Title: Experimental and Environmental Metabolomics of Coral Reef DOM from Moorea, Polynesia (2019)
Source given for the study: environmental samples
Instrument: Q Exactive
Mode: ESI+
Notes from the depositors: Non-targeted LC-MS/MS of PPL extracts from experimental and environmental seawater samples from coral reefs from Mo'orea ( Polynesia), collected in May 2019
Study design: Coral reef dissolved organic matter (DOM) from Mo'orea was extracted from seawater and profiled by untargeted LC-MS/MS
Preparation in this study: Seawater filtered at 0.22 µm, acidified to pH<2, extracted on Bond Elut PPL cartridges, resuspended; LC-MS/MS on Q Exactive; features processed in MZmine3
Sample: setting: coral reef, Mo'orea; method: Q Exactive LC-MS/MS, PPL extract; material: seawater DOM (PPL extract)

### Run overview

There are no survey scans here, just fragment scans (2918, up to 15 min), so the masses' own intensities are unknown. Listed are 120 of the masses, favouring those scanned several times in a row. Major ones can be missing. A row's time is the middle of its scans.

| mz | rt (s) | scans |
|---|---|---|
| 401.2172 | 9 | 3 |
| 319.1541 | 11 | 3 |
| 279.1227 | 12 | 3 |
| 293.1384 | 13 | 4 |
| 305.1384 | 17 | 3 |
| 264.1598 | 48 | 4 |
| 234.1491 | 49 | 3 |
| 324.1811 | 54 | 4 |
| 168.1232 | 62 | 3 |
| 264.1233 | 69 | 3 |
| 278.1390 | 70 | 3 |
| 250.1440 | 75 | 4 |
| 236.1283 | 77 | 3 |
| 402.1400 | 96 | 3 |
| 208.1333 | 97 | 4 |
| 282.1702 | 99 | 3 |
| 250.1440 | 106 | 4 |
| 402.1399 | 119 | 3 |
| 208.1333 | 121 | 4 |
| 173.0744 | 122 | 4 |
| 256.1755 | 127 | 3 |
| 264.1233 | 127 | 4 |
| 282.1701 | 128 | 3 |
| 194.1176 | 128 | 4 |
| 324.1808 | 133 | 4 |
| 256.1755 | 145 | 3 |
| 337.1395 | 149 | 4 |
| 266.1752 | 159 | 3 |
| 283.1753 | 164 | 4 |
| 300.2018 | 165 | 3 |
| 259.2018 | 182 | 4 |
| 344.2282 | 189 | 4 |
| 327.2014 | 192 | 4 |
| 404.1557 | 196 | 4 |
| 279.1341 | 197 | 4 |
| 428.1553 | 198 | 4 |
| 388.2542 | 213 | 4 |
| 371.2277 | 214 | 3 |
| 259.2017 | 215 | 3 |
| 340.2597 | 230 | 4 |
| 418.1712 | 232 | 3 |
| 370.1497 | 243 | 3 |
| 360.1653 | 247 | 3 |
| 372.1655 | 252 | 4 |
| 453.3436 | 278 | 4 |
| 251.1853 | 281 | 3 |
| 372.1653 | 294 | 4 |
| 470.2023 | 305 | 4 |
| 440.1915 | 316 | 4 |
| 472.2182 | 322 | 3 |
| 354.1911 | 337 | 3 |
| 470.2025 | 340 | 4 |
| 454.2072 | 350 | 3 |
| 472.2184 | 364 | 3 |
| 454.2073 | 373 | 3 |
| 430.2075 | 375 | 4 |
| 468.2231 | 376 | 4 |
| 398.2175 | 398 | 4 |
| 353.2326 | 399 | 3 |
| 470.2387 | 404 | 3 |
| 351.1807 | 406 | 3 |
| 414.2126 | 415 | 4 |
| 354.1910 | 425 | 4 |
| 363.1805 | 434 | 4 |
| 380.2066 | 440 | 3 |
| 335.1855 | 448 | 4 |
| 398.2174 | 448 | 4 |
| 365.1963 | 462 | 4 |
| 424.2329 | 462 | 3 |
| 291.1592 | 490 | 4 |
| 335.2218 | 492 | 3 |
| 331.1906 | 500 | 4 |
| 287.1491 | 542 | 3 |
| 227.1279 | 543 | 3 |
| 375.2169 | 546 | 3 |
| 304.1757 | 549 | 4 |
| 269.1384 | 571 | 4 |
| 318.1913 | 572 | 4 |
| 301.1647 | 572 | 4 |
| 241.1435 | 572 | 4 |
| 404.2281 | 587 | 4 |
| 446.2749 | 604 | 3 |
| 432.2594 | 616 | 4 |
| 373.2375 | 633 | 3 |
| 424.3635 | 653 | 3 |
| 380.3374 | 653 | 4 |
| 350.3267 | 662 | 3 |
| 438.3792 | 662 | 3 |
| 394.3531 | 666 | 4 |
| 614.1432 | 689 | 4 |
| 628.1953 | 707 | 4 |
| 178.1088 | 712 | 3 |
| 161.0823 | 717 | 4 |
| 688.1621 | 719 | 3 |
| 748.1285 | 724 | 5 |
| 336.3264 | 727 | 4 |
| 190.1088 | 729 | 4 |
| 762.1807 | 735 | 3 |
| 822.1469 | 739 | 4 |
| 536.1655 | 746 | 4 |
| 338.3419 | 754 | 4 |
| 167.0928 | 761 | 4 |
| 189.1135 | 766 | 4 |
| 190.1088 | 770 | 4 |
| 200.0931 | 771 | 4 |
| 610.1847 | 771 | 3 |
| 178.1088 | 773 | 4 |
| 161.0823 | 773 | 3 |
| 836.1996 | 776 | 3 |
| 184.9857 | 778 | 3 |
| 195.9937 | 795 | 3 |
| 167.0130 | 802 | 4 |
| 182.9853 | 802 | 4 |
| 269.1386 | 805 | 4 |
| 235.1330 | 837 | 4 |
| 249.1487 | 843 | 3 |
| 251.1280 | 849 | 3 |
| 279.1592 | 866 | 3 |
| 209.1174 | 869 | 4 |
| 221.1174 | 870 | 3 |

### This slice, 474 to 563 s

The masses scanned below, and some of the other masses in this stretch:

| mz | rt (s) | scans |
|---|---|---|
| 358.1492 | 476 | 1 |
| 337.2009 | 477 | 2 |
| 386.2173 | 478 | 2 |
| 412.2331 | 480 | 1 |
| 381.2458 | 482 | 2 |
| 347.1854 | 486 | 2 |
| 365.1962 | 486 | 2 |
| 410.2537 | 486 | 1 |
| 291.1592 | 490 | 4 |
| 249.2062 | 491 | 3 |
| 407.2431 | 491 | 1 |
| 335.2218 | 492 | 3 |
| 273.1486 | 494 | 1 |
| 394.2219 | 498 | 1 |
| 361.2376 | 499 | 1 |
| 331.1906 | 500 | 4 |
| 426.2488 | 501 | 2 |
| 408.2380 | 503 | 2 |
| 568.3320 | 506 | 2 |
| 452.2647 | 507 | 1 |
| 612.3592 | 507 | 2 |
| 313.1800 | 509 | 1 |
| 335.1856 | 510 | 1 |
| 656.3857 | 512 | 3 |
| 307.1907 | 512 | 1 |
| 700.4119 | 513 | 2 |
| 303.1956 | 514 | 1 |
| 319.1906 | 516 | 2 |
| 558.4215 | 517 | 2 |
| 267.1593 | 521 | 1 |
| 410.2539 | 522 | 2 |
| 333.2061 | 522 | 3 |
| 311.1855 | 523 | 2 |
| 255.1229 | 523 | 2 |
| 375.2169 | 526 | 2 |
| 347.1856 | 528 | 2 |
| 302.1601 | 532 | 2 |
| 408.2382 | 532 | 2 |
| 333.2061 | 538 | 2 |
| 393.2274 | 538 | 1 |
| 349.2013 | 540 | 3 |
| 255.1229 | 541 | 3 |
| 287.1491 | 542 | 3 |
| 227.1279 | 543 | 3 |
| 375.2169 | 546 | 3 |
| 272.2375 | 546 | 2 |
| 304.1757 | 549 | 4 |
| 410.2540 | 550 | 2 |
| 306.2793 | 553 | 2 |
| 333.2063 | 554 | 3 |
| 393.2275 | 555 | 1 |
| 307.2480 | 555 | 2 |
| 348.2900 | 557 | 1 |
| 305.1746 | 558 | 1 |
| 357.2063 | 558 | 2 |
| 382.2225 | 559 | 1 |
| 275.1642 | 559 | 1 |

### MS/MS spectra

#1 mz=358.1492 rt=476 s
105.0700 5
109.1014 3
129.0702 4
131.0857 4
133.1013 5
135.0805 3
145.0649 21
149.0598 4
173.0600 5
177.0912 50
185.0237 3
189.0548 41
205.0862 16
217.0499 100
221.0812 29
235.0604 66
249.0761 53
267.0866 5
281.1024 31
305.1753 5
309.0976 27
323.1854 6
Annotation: C16H24NO8+; most likely C16H20O8 as [M+NH4]+. No structure assigned.
Fragment ions: m/z 105.0700 C8H9+ | m/z 131.0857 C10H11+ | m/z 133.1013 C10H13+ | m/z 145.0649 C10H9O+ | m/z 173.0600 C11H9O2+ | m/z 177.0912 C11H13O2+ (loss of C5H11NO6) | m/z 189.0548 C11H9O3+ | m/z 205.0862 C12H13O3+ (loss of C4H11NO5) | m/z 221.0812 C12H13O4+ (loss of C4H11NO4) | m/z 249.0761 C13H13O5+ | m/z 267.0866 C13H15O6+ (loss of C3H9NO2) | m/z 281.1024 C14H17O6+ (loss of C2H7NO2) | m/z 309.0976 C15H17O7+
Chance of each structure for C16H20O8 [M+NH4]+: COC(=O)C1C2C=CC(C1C(=O)OC)C(C(=O)OC)C2C(=O)OC: 0.10 | other: 0.90

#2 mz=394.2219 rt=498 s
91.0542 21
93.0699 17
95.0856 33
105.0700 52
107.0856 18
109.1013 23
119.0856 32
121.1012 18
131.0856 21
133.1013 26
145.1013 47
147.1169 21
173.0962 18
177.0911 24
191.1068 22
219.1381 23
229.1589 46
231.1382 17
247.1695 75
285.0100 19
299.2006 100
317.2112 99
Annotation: Best ion formula, uncertain: C21H32NO6+.
Fragment ions: m/z 91.0542 C7H7+ | m/z 93.0699 C7H9+ | m/z 95.0856 C7H11+ | m/z 105.0700 C8H9+ | m/z 107.0856 C8H11+ | m/z 109.1013 C8H13+ | m/z 119.0856 C9H11+ | m/z 121.1012 C9H13+ | m/z 131.0856 C10H11+ | m/z 133.1013 C10H13+ | m/z 145.1013 C11H13+ | m/z 147.1169 C11H15+ | m/z 173.0962 C12H13O+ | m/z 177.0911 C11H13O2+ | m/z 191.1068 C12H15O2+ | m/z 219.1381 C14H19O2+ (loss of C7H13NO4) | m/z 229.1589 C16H21O+ (loss of C5H11NO5) | m/z 231.1382 C15H19O2+ (loss of C6H13NO4) | m/z 247.1695 C16H23O2+ (loss of C5H9NO4) | m/z 299.2006 C20H27O2+ (loss of CH5NO4) | m/z 317.2112 C20H29O3+ (loss of CH3NO3)

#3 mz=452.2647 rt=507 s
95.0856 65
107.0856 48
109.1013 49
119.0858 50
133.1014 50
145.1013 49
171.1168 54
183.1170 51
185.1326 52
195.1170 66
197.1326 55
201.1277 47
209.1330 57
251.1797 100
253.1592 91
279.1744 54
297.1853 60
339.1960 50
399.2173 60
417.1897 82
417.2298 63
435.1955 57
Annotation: C24H38NO7+; most likely C24H34O7 as [M+NH4]+. No structure assigned.
Fragment ions: m/z 95.0856 C7H11+ | m/z 107.0856 C8H11+ | m/z 109.1013 C8H13+ | m/z 119.0858 C9H11+ | m/z 133.1014 C10H13+ | m/z 145.1013 C11H13+ | m/z 171.1168 C13H15+ | m/z 183.1170 C14H15+ | m/z 185.1326 C14H17+ | m/z 195.1170 C15H15+ | m/z 197.1326 C15H17+ | m/z 201.1277 C14H17O+ | m/z 209.1330 C16H17+ | m/z 339.1960 C22H27O3+ | m/z 399.2173 C24H31O5+ (loss of 2 H2O + NH3)

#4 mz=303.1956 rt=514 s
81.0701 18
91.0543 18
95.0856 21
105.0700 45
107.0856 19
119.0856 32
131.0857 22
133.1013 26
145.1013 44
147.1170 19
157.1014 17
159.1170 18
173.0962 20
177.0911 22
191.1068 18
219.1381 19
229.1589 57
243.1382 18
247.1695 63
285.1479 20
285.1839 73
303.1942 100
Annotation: The ion is C19H27O3+.
Fragment ions: m/z 81.0701 C6H9+ | m/z 91.0543 C7H7+ | m/z 95.0856 C7H11+ | m/z 105.0700 C8H9+ (loss of C11H18O3) | m/z 107.0856 C8H11+ (loss of C11H16O3) | m/z 119.0856 C9H11+ (loss of C10H16O3) | m/z 131.0857 C10H11+ (loss of C9H16O3) | m/z 133.1013 C10H13+ (loss of C9H14O3) | m/z 145.1013 C11H13+ (loss of C8H14O3) | m/z 147.1170 C11H15+ (loss of C8H12O3) | m/z 157.1014 C12H13+ (loss of C7H14O3) | m/z 159.1170 C12H15+ (loss of C7H12O3) | m/z 173.0962 C12H13O+ (loss of C7H14O2) | m/z 177.0911 C11H13O2+ (loss of C8H14O) | m/z 191.1068 C12H15O2+ (loss of C7H12O) | m/z 219.1381 C14H19O2+ (loss of C5H8O) | m/z 229.1589 C16H21O+ (loss of C3H6O2) | m/z 243.1382 C16H19O2+ (loss of C3H8O) | m/z 247.1695 C16H23O2+ (loss of C3H4O) | m/z 303.1942 C19H27O3+ (precursor)

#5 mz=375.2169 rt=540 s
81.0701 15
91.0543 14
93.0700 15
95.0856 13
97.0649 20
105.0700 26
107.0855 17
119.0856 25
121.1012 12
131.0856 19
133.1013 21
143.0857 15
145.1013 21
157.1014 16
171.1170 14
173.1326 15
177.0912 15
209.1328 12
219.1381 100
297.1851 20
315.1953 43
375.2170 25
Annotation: The ion is C22H31O5+.
Fragment ions: m/z 81.0701 C6H9+ | m/z 91.0543 C7H7+ | m/z 93.0700 C7H9+ | m/z 95.0856 C7H11+ | m/z 97.0649 C6H9O+ | m/z 105.0700 C8H9+ | m/z 107.0855 C8H11+ | m/z 119.0856 C9H11+ | m/z 121.1012 C9H13+ | m/z 131.0856 C10H11+ | m/z 133.1013 C10H13+ | m/z 143.0857 C11H11+ | m/z 145.1013 C11H13+ | m/z 157.1014 C12H13+ | m/z 171.1170 C13H15+ | m/z 173.1326 C13H17+ | m/z 177.0912 C11H13O2+ (loss of C11H18O3) | m/z 209.1328 C16H17+ (loss of C6H14O5) | m/z 219.1381 C14H19O2+ (loss of C8H12O3) | m/z 297.1851 C20H25O2+ (loss of C2H6O3) | m/z 315.1953 C20H27O3+ (loss of C2H4O2) | m/z 375.2170 C22H31O5+ (precursor)

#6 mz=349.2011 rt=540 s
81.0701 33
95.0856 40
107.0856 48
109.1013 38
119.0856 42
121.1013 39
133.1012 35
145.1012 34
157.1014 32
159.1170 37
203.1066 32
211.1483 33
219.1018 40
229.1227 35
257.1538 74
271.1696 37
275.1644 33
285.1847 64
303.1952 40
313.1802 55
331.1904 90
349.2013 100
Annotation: C20H29O5+; most likely C20H28O5 as [M+H]+. No structure assigned.
Fragment ions: m/z 81.0701 C6H9+ | m/z 95.0856 C7H11+ | m/z 107.0856 C8H11+ | m/z 109.1013 C8H13+ | m/z 119.0856 C9H11+ | m/z 121.1013 C9H13+ | m/z 133.1012 C10H13+ | m/z 145.1012 C11H13+ | m/z 157.1014 C12H13+ (loss of C8H16O5) | m/z 159.1170 C12H15+ (loss of C8H14O5) | m/z 203.1066 C13H15O2+ (loss of C7H14O3) | m/z 211.1483 C16H19+ (loss of C4H10O5) | m/z 219.1018 C13H15O3+ (loss of C7H14O2) | m/z 229.1227 C15H17O2+ (loss of C5H12O3) | m/z 257.1538 C17H21O2+ (loss of C3H8O3) | m/z 271.1696 C18H23O2+ (loss of C2H6O3) | m/z 275.1644 C17H23O3+ (loss of C3H6O2) | m/z 285.1847 C19H25O2+ (loss of CH2O2 + H2O) | m/z 303.1952 C19H27O3+ (loss of CH2O2) | m/z 313.1802 C20H25O3+ (loss of 2 H2O) | m/z 331.1904 C20H27O4+ (loss of H2O) | m/z 349.2013 C20H29O5+ (precursor)

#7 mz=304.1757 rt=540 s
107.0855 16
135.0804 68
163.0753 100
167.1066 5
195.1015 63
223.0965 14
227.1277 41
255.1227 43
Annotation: The ion is C14H26NO6+.
Fragment ions: m/z 107.0855 C8H11+ (loss of C6H15NO6) | m/z 135.0804 C9H11O+ | m/z 163.0753 C10H11O2+ | m/z 167.1066 C10H15O2+ (loss of C4H11NO4) | m/z 195.1015 C11H15O3+ | m/z 223.0965 C12H15O4+ | m/z 227.1277 C12H19O4+ (loss of C2H7NO2) | m/z 255.1227 C13H19O5+

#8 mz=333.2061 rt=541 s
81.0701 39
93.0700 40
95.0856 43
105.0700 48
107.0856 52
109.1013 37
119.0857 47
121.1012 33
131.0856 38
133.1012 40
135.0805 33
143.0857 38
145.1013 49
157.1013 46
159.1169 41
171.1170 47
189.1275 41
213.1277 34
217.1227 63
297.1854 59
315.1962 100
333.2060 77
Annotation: The ion is C20H29O4+.
Fragment ions: m/z 81.0701 C6H9+ | m/z 93.0700 C7H9+ | m/z 95.0856 C7H11+ | m/z 105.0700 C8H9+ | m/z 107.0856 C8H11+ | m/z 109.1013 C8H13+ | m/z 119.0857 C9H11+ | m/z 121.1012 C9H13+ | m/z 131.0856 C10H11+ | m/z 133.1012 C10H13+ | m/z 135.0805 C9H11O+ (loss of C11H18O3) | m/z 143.0857 C11H11+ (loss of C9H18O4) | m/z 145.1013 C11H13+ (loss of C9H16O4) | m/z 157.1013 C12H13+ (loss of C8H16O4) | m/z 159.1169 C12H15+ (loss of C8H14O4) | m/z 171.1170 C13H15+ (loss of C7H14O4) | m/z 189.1275 C13H17O+ (loss of C7H12O3) | m/z 213.1277 C15H17O+ (loss of C5H12O3) | m/z 217.1227 C14H17O2+ (loss of C6H12O2) | m/z 297.1854 C20H25O2+ (loss of 2 H2O) | m/z 315.1962 C20H27O3+ (loss of H2O) | m/z 333.2060 C20H29O4+ (precursor)

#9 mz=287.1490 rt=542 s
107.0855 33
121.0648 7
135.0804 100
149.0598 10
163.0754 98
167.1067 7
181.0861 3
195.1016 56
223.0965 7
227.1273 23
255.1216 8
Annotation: C14H23O6+; most likely C14H22O6 as [M+H]+. No structure assigned.
Fragment ions: m/z 107.0855 C8H11+ (loss of C6H12O6) | m/z 121.0648 C8H9O+ (loss of C6H14O5) | m/z 135.0804 C9H11O+ (loss of C5H12O5) | m/z 149.0598 C9H9O2+ | m/z 167.1067 C10H15O2+ (loss of C4H8O4) | m/z 195.1016 C11H15O3+ (loss of C3H8O3) | m/z 223.0965 C12H15O4+ | m/z 227.1273 C12H19O4+ (loss of C2H4O2)

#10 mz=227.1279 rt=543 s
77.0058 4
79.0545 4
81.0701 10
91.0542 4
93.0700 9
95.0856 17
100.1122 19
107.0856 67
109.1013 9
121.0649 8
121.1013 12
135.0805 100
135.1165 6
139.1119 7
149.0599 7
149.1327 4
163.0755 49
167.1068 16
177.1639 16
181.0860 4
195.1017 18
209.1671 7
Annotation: C12H19O4+; most likely C12H18O4 as [M+H]+. No structure assigned.
Fragment ions: m/z 79.0545 C6H7+ (loss of C6H12O4) | m/z 81.0701 C6H9+ (loss of C6H10O4) | m/z 93.0700 C7H9+ (loss of C5H10O4) | m/z 95.0856 C7H11+ (loss of C5H8O4) | m/z 107.0856 C8H11+ (loss of C4H8O4) | m/z 109.1013 C8H13+ (loss of C4H6O4) | m/z 121.0649 C8H9O+ (loss of C4H10O3) | m/z 121.1013 C9H13+ (loss of C3H6O4) | m/z 135.0805 C9H11O+ (loss of C3H8O3) | m/z 135.1165 C10H15+ (loss of C2H4O4) | m/z 139.1119 C9H15O+ (loss of C3H4O3) | m/z 149.0599 C9H9O2+ | m/z 163.0755 C10H11O2+ | m/z 167.1068 C10H15O2+ (loss of C2H4O2) | m/z 181.0860 C10H13O3+ (loss of C2H6O) | m/z 195.1017 C11H15O3+ (loss of CH4O)

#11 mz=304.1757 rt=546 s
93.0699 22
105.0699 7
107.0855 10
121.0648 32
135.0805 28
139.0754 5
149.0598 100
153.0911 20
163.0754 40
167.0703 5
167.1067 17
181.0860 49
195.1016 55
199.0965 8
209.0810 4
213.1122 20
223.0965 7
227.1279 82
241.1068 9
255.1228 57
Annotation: C14H26NO6+; most likely C14H22O6 as [M+NH4]+. No structure assigned.
Fragment ions: m/z 93.0699 C7H9+ | m/z 105.0699 C8H9+ | m/z 107.0855 C8H11+ (loss of C6H15NO6) | m/z 121.0648 C8H9O+ | m/z 135.0805 C9H11O+ | m/z 139.0754 C8H11O2+ (loss of C6H15NO4) | m/z 149.0598 C9H9O2+ | m/z 153.0911 C9H13O2+ (loss of C5H13NO4) | m/z 163.0754 C10H11O2+ | m/z 167.0703 C9H11O3+ | m/z 167.1067 C10H15O2+ (loss of C4H11NO4) | m/z 195.1016 C11H15O3+ | m/z 199.0965 C10H15O4+ (loss of C4H11NO2) | m/z 213.1122 C11H17O4+ (loss of C3H9NO2) | m/z 223.0965 C12H15O4+ | m/z 227.1279 C12H19O4+ (loss of C2H7NO2) | m/z 241.1068 C12H17O5+ | m/z 255.1228 C13H19O5+

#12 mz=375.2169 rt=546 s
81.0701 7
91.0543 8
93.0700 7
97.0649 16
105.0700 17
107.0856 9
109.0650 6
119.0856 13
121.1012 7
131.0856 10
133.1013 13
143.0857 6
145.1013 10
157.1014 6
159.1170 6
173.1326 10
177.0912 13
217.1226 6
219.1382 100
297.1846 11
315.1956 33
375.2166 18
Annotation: The ion is C22H31O5+.
Fragment ions: m/z 81.0701 C6H9+ | m/z 91.0543 C7H7+ | m/z 93.0700 C7H9+ | m/z 97.0649 C6H9O+ | m/z 105.0700 C8H9+ | m/z 107.0856 C8H11+ | m/z 109.0650 C7H9O+ | m/z 119.0856 C9H11+ | m/z 121.1012 C9H13+ | m/z 131.0856 C10H11+ | m/z 133.1013 C10H13+ | m/z 143.0857 C11H11+ | m/z 145.1013 C11H13+ | m/z 157.1014 C12H13+ | m/z 159.1170 C12H15+ | m/z 173.1326 C13H17+ | m/z 177.0912 C11H13O2+ (loss of C11H18O3) | m/z 217.1226 C14H17O2+ (loss of C8H14O3) | m/z 219.1382 C14H19O2+ (loss of C8H12O3) | m/z 297.1846 C20H25O2+ (loss of C2H6O3) | m/z 315.1956 C20H27O3+ (loss of C2H4O2) | m/z 375.2166 C22H31O5+ (precursor)

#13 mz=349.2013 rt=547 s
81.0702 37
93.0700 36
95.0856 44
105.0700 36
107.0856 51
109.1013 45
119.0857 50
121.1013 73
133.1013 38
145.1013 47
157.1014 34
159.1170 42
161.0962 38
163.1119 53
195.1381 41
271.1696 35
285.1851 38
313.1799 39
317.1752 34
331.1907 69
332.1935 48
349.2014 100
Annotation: The ion is C20H29O5+.
Fragment ions: m/z 81.0702 C6H9+ | m/z 93.0700 C7H9+ | m/z 95.0856 C7H11+ | m/z 105.0700 C8H9+ | m/z 107.0856 C8H11+ | m/z 109.1013 C8H13+ | m/z 119.0857 C9H11+ | m/z 121.1013 C9H13+ | m/z 133.1013 C10H13+ | m/z 145.1013 C11H13+ | m/z 157.1014 C12H13+ (loss of C8H16O5) | m/z 159.1170 C12H15+ (loss of C8H14O5) | m/z 161.0962 C11H13O+ (loss of C9H16O4) | m/z 163.1119 C11H15O+ (loss of C9H14O4) | m/z 195.1381 C12H19O2+ (loss of C8H10O3) | m/z 271.1696 C18H23O2+ (loss of C2H6O3) | m/z 285.1851 C19H25O2+ (loss of CH2O2 + H2O) | m/z 313.1799 C20H25O3+ (loss of 2 H2O) | m/z 317.1752 C19H25O4+ (loss of CH4O) | m/z 331.1907 C20H27O4+ (loss of H2O) | m/z 349.2014 C20H29O5+ (precursor)

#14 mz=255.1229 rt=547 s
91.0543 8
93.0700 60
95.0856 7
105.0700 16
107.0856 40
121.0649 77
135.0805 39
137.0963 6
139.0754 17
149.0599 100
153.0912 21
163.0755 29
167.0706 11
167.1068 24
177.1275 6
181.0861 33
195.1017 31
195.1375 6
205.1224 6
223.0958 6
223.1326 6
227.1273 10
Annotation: The ion is C13H19O5+.
Fragment ions: m/z 91.0543 C7H7+ (loss of C6H12O5) | m/z 93.0700 C7H9+ (loss of C6H10O5) | m/z 95.0856 C7H11+ (loss of C6H8O5) | m/z 105.0700 C8H9+ (loss of C5H10O5) | m/z 107.0856 C8H11+ (loss of C5H8O5) | m/z 121.0649 C8H9O+ (loss of C5H10O4) | m/z 135.0805 C9H11O+ (loss of C4H8O4) | m/z 137.0963 C9H13O+ (loss of C4H6O4) | m/z 139.0754 C8H11O2+ (loss of C5H8O3) | m/z 149.0599 C9H9O2+ (loss of C4H10O3) | m/z 153.0912 C9H13O2+ (loss of C4H6O3) | m/z 163.0755 C10H11O2+ (loss of C3H8O3) | m/z 167.0706 C9H11O3+ (loss of C4H8O2) | m/z 167.1068 C10H15O2+ (loss of C3H4O3) | m/z 177.1275 C12H17O+ (loss of CH2O4) | m/z 181.0861 C10H13O3+ (loss of C3H6O2) | m/z 195.1017 C11H15O3+ (loss of C2H4O2) | m/z 223.0958 C12H15O4+ (loss of CH4O) | m/z 227.1273 C12H19O4+ (loss of CO)

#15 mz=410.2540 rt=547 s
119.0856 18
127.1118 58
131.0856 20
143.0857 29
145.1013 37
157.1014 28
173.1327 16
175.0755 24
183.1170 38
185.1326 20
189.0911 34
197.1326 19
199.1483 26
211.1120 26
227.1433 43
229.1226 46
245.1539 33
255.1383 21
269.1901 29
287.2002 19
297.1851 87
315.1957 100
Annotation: C22H36NO6+; most likely C22H32O6 as [M+NH4]+. No structure assigned.
Fragment ions: m/z 119.0856 C9H11+ | m/z 127.1118 C8H15O+ | m/z 131.0856 C10H11+ | m/z 143.0857 C11H11+ | m/z 145.1013 C11H13+ | m/z 157.1014 C12H13+ | m/z 173.1327 C13H17+ | m/z 175.0755 C11H11O2+ | m/z 183.1170 C14H15+ | m/z 185.1326 C14H17+ | m/z 189.0911 C12H13O2+ | m/z 197.1326 C15H17+ | m/z 199.1483 C15H19+ | m/z 211.1120 C15H15O+ | m/z 245.1539 C16H21O2+ (loss of C6H15NO4) | m/z 269.1901 C19H25O+ | m/z 287.2002 C19H27O2+ (loss of C3H9NO4) | m/z 297.1851 C20H25O2+ | m/z 315.1957 C20H27O3+

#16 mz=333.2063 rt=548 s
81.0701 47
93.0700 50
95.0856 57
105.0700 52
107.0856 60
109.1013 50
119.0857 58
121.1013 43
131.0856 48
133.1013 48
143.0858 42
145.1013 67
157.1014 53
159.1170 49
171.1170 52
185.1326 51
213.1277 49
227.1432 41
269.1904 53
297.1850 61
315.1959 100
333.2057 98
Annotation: C20H29O4+; most likely C20H28O4 as [M+H]+. No structure assigned.
Fragment ions: m/z 81.0701 C6H9+ | m/z 93.0700 C7H9+ | m/z 95.0856 C7H11+ | m/z 105.0700 C8H9+ | m/z 107.0856 C8H11+ | m/z 109.1013 C8H13+ | m/z 119.0857 C9H11+ | m/z 121.1013 C9H13+ | m/z 131.0856 C10H11+ | m/z 133.1013 C10H13+ | m/z 143.0858 C11H11+ (loss of C9H18O4) | m/z 145.1013 C11H13+ (loss of C9H16O4) | m/z 157.1014 C12H13+ (loss of C8H16O4) | m/z 159.1170 C12H15+ (loss of C8H14O4) | m/z 171.1170 C13H15+ (loss of C7H14O4) | m/z 185.1326 C14H17+ (loss of C6H12O4) | m/z 213.1277 C15H17O+ (loss of C5H12O3) | m/z 227.1432 C16H19O+ (loss of C4H10O3) | m/z 269.1904 C19H25O+ (loss of CH2O2 + H2O) | m/z 297.1850 C20H25O2+ (loss of 2 H2O) | m/z 315.1959 C20H27O3+ (loss of H2O) | m/z 333.2057 C20H29O4+ (precursor)

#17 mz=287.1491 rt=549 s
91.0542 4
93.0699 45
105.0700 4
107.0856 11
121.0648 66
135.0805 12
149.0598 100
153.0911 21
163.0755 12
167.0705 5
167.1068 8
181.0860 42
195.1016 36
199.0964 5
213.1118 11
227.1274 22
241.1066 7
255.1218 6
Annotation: C14H23O6+; most likely C14H22O6 as [M+H]+. No structure assigned.
Fragment ions: m/z 91.0542 C7H7+ (loss of C7H16O6) | m/z 93.0699 C7H9+ (loss of C7H14O6) | m/z 105.0700 C8H9+ (loss of C6H14O6) | m/z 107.0856 C8H11+ (loss of C6H12O6) | m/z 121.0648 C8H9O+ (loss of C6H14O5) | m/z 135.0805 C9H11O+ (loss of C5H12O5) | m/z 149.0598 C9H9O2+ | m/z 153.0911 C9H13O2+ (loss of C5H10O4) | m/z 167.0705 C9H11O3+ (loss of C5H12O3) | m/z 167.1068 C10H15O2+ (loss of C4H8O4) | m/z 181.0860 C10H13O3+ (loss of C4H10O3) | m/z 195.1016 C11H15O3+ (loss of C3H8O3) | m/z 199.0964 C10H15O4+ (loss of C4H8O2) | m/z 213.1118 C11H17O4+ (loss of C3H6O2) | m/z 227.1274 C12H19O4+ (loss of C2H4O2) | m/z 241.1066 C12H17O5+ (loss of C2H6O)

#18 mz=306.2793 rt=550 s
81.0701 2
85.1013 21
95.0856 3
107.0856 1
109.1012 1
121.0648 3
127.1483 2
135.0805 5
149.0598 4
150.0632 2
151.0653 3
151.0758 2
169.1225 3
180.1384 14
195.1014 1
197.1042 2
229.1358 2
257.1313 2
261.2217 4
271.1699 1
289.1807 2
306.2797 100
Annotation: The ion is C20H36NO+.
Fragment ions: m/z 81.0701 C6H9+ | m/z 85.1013 C6H13+ | m/z 95.0856 C7H11+ | m/z 107.0856 C8H11+ (loss of C12H25NO) | m/z 109.1012 C8H13+ (loss of C12H23NO) | m/z 121.0648 C8H9O+ (loss of C12H27N) | m/z 127.1483 C9H19+ (loss of C11H17NO) | m/z 135.0805 C9H11O+ (loss of C11H25N) | m/z 180.1384 C11H18NO+ (loss of C9H18) | m/z 261.2217 C18H29O+ (loss of C2H7N) | m/z 306.2797 C20H36NO+ (precursor)

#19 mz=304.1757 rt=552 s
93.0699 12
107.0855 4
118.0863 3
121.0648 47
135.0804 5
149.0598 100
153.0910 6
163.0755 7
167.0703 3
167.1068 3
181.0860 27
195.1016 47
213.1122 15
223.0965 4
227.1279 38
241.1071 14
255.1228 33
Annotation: The ion is C14H26NO6+.
Fragment ions: m/z 93.0699 C7H9+ | m/z 121.0648 C8H9O+ | m/z 135.0804 C9H11O+ | m/z 149.0598 C9H9O2+ | m/z 153.0910 C9H13O2+ (loss of C5H13NO4) | m/z 163.0755 C10H11O2+ | m/z 195.1016 C11H15O3+ | m/z 213.1122 C11H17O4+ (loss of C3H9NO2) | m/z 223.0965 C12H15O4+ | m/z 227.1279 C12H19O4+ (loss of C2H7NO2) | m/z 241.1071 C12H17O5+ | m/z 255.1228 C13H19O5+

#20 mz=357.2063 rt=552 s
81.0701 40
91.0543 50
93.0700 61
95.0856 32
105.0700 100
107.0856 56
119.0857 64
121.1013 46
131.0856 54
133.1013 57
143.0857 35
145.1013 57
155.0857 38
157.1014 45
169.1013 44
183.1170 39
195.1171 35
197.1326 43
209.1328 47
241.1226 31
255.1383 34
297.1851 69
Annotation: The ion is C22H29O4+.
Fragment ions: m/z 81.0701 C6H9+ | m/z 91.0543 C7H7+ | m/z 93.0700 C7H9+ | m/z 95.0856 C7H11+ | m/z 105.0700 C8H9+ | m/z 107.0856 C8H11+ | m/z 119.0857 C9H11+ | m/z 121.1013 C9H13+ | m/z 131.0856 C10H11+ | m/z 133.1013 C10H13+ | m/z 143.0857 C11H11+ | m/z 145.1013 C11H13+ | m/z 155.0857 C12H11+ | m/z 157.1014 C12H13+ | m/z 169.1013 C13H13+ (loss of C9H16O4) | m/z 183.1170 C14H15+ (loss of C8H14O4) | m/z 195.1171 C15H15+ (loss of C7H14O4) | m/z 197.1326 C15H17+ (loss of C7H12O4) | m/z 209.1328 C16H17+ (loss of C6H12O4) | m/z 241.1226 C16H17O2+ (loss of C6H12O2) | m/z 255.1383 C17H19O2+ (loss of C5H10O2) | m/z 297.1851 C20H25O2+ (loss of C2H4O2)

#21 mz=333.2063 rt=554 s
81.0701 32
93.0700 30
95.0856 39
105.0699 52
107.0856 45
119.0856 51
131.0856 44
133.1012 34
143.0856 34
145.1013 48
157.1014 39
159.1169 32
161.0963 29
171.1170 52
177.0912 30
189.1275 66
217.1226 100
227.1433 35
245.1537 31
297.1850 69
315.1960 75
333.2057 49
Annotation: The ion is C20H29O4+.
Fragment ions: m/z 81.0701 C6H9+ | m/z 93.0700 C7H9+ | m/z 95.0856 C7H11+ | m/z 105.0699 C8H9+ | m/z 107.0856 C8H11+ | m/z 119.0856 C9H11+ | m/z 131.0856 C10H11+ | m/z 133.1012 C10H13+ | m/z 143.0856 C11H11+ (loss of C9H18O4) | m/z 145.1013 C11H13+ (loss of C9H16O4) | m/z 157.1014 C12H13+ (loss of C8H16O4) | m/z 159.1169 C12H15+ (loss of C8H14O4) | m/z 161.0963 C11H13O+ (loss of C9H16O3) | m/z 171.1170 C13H15+ (loss of C7H14O4) | m/z 177.0912 C11H13O2+ (loss of C9H16O2) | m/z 189.1275 C13H17O+ (loss of C7H12O3) | m/z 217.1226 C14H17O2+ (loss of C6H12O2) | m/z 227.1433 C16H19O+ (loss of C4H10O3) | m/z 245.1537 C16H21O2+ (loss of C4H8O2) | m/z 297.1850 C20H25O2+ (loss of 2 H2O) | m/z 315.1960 C20H27O3+ (loss of H2O) | m/z 333.2057 C20H29O4+ (precursor)

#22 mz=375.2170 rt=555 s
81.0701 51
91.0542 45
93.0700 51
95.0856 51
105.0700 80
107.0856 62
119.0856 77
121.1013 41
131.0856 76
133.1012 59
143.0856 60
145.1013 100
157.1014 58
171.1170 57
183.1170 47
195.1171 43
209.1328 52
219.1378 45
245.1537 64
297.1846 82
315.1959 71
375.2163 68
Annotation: Elutes with scan 15, and the two masses fit one molecule, C22H32O6, as [M+NH4]+ there and [M+H-H2O]+ here. The ion is then C22H31O5+.
Fragment ions: m/z 81.0701 C6H9+ | m/z 91.0542 C7H7+ | m/z 93.0700 C7H9+ | m/z 95.0856 C7H11+ | m/z 105.0700 C8H9+ | m/z 107.0856 C8H11+ | m/z 119.0856 C9H11+ | m/z 121.1013 C9H13+ | m/z 131.0856 C10H11+ | m/z 133.1012 C10H13+ | m/z 143.0856 C11H11+ | m/z 145.1013 C11H13+ | m/z 157.1014 C12H13+ | m/z 171.1170 C13H15+ | m/z 183.1170 C14H15+ (loss of C8H16O5) | m/z 195.1171 C15H15+ (loss of C7H16O5) | m/z 209.1328 C16H17+ (loss of C6H14O5) | m/z 219.1378 C14H19O2+ (loss of C8H12O3) | m/z 245.1537 C16H21O2+ (loss of C6H10O3) | m/z 297.1846 C20H25O2+ (loss of C2H6O3) | m/z 315.1959 C20H27O3+ (loss of C2H4O2) | m/z 375.2163 C22H31O5+ (precursor)

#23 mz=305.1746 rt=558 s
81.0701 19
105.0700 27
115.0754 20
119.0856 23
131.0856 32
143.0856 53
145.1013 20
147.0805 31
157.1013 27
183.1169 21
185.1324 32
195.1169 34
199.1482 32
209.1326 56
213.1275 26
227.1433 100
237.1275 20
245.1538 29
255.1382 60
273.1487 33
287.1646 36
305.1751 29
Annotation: The ion is C18H25O4+.
Fragment ions: m/z 81.0701 C6H9+ | m/z 105.0700 C8H9+ | m/z 115.0754 C6H11O2+ (loss of C12H14O2) | m/z 119.0856 C9H11+ (loss of C9H14O4) | m/z 131.0856 C10H11+ (loss of C8H14O4) | m/z 143.0856 C11H11+ (loss of C7H14O4) | m/z 145.1013 C11H13+ (loss of C7H12O4) | m/z 147.0805 C10H11O+ (loss of C8H14O3) | m/z 157.1013 C12H13+ (loss of C6H12O4) | m/z 183.1169 C14H15+ (loss of C4H10O4) | m/z 185.1324 C14H17+ (loss of C4H8O4) | m/z 195.1169 C15H15+ | m/z 199.1482 C15H19+ (loss of C3H6O4) | m/z 209.1326 C16H17+ | m/z 213.1275 C15H17O+ (loss of C3H8O3) | m/z 227.1433 C16H19O+ (loss of C2H6O3) | m/z 237.1275 C17H17O+ | m/z 245.1538 C16H21O2+ (loss of C2H4O2) | m/z 255.1382 C17H19O2+ | m/z 273.1487 C17H21O3+ (loss of CH4O) | m/z 287.1646 C18H23O3+ (loss of H2O) | m/z 305.1751 C18H25O4+ (precursor)

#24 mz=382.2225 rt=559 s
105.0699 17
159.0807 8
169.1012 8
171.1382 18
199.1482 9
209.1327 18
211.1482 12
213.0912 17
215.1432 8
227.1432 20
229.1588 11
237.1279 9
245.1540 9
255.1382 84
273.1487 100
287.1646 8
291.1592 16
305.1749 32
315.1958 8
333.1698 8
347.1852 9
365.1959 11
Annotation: C20H32NO6+; most likely C20H28O6 as [M+NH4]+. No structure assigned.
Fragment ions: m/z 105.0699 C8H9+ | m/z 159.0807 C11H11O+ | m/z 169.1012 C13H13+ | m/z 171.1382 C10H19O2+ | m/z 199.1482 C15H19+ (loss of C5H13NO6) | m/z 209.1327 C16H17+ | m/z 215.1432 C15H19O+ (loss of C5H13NO5) | m/z 229.1588 C16H21O+ (loss of C4H11NO5) | m/z 237.1279 C17H17O+ | m/z 245.1540 C16H21O2+ (loss of C4H11NO4) | m/z 255.1382 C17H19O2+ | m/z 273.1487 C17H21O3+ | m/z 287.1646 C18H23O3+ | m/z 291.1592 C17H23O4+ (loss of C3H9NO2) | m/z 305.1749 C18H25O4+ (loss of C2H7NO2) | m/z 333.1698 C19H25O5+ | m/z 347.1852 C20H27O5+ (loss of H2O + NH3) | m/z 365.1959 C20H29O6+ (loss of NH3)

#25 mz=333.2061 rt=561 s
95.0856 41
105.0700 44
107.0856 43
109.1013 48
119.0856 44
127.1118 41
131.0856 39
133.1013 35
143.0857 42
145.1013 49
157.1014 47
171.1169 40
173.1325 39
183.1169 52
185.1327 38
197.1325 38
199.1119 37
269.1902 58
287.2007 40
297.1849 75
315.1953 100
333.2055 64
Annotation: The ion is C20H29O4+.
Fragment ions: m/z 95.0856 C7H11+ | m/z 105.0700 C8H9+ | m/z 107.0856 C8H11+ | m/z 109.1013 C8H13+ | m/z 119.0856 C9H11+ | m/z 127.1118 C8H15O+ | m/z 131.0856 C10H11+ | m/z 133.1013 C10H13+ | m/z 143.0857 C11H11+ (loss of C9H18O4) | m/z 145.1013 C11H13+ (loss of C9H16O4) | m/z 157.1014 C12H13+ (loss of C8H16O4) | m/z 171.1169 C13H15+ (loss of C7H14O4) | m/z 173.1325 C13H17+ (loss of C7H12O4) | m/z 183.1169 C14H15+ (loss of C6H14O4) | m/z 185.1327 C14H17+ (loss of C6H12O4) | m/z 197.1325 C15H17+ (loss of C5H12O4) | m/z 199.1119 C14H15O+ (loss of C6H14O3) | m/z 269.1902 C19H25O+ (loss of CH2O2 + H2O) | m/z 287.2007 C19H27O2+ (loss of CH2O2) | m/z 297.1849 C20H25O2+ (loss of 2 H2O) | m/z 315.1953 C20H27O3+ (loss of H2O) | m/z 333.2055 C20H29O4+ (precursor)

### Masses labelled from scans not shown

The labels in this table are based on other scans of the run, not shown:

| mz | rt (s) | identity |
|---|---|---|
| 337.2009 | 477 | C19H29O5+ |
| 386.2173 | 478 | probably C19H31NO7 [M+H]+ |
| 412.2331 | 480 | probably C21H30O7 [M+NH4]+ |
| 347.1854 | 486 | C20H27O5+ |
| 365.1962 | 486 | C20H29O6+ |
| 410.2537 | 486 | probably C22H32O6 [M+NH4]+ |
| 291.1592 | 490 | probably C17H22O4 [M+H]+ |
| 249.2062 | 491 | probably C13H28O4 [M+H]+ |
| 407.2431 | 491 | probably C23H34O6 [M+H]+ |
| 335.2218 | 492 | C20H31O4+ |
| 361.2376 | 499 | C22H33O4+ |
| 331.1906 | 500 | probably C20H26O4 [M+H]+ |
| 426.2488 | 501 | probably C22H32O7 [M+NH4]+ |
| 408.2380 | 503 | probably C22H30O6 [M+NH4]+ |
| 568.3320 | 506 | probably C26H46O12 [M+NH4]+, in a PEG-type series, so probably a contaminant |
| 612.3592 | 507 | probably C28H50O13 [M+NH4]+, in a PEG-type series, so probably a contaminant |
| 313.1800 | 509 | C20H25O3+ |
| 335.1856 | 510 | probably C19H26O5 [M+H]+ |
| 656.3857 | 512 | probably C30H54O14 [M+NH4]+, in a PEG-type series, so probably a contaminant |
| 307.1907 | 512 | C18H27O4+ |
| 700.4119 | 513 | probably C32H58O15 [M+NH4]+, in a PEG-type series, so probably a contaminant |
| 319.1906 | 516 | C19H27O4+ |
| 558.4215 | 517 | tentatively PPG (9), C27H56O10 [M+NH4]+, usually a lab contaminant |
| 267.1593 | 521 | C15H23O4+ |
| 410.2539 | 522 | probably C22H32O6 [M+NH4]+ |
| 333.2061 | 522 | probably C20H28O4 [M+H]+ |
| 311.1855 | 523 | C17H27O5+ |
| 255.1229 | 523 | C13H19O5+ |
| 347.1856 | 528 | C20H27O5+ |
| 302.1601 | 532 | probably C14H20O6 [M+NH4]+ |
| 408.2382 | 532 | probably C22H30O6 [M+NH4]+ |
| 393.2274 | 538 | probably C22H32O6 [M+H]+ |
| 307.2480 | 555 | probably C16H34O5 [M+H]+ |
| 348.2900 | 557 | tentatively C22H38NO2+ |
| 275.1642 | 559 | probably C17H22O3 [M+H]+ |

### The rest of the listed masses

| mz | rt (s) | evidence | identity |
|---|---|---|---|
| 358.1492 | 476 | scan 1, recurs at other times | probably C16H20O8 [M+NH4]+ (perhaps background, or a peak's tail) |
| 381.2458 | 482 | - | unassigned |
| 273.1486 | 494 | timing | probably [M+H-H2O]+ of the molecule that gives 291.1592 (C17H22O4) |
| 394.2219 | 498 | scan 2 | tentatively C21H32NO6+ |
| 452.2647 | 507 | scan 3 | probably C24H34O7 [M+NH4]+ |
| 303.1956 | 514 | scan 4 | C19H27O3+ |
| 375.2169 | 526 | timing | probably [M+H-H2O]+ of the molecule that gives 410.2539 (C22H32O6) |
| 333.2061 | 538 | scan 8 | C20H29O4+ |
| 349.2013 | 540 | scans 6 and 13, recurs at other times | probably C20H28O5 [M+H]+ (perhaps background, or a peak's tail) |
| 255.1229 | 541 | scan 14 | C13H19O5+ |
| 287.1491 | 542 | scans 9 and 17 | probably C14H22O6 [M+H]+ |
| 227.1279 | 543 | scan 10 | probably C12H18O4 [M+H]+ |
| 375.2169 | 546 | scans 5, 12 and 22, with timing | probably [M+H-H2O]+ of the molecule that gives 410.2540 (C22H32O6) |
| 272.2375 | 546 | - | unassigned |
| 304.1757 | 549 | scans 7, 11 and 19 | probably C14H22O6 [M+NH4]+ |
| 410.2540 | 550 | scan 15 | probably C22H32O6 [M+NH4]+ |
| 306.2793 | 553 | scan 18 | C20H36NO+ |
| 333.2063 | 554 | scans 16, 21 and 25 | probably C20H28O4 [M+H]+ |
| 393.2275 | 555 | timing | probably [M+H]+ of the molecule that gives 410.2540 (C22H32O6) |
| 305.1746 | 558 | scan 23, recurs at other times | C18H25O4+ (perhaps background, or a peak's tail) |
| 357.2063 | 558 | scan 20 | C22H29O4+ |
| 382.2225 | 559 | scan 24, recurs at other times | probably C20H28O6 [M+NH4]+ (perhaps background, or a peak's tail) |

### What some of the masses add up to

- At 490 s, 2 masses probably come from one molecule, C17H22O4: 291.1592 [M+H]+ and 273.1486 [M+H-H2O]+.
- At 522 s, 2 masses probably come from one molecule, C22H32O6: 410.2539 [M+NH4]+ and 375.2169 [M+H-H2O]+.
- At 550 s, 3 masses probably come from one molecule, C22H32O6: 410.2540 [M+NH4]+, 393.2275 [M+H]+ and 375.2169 [M+H-H2O]+.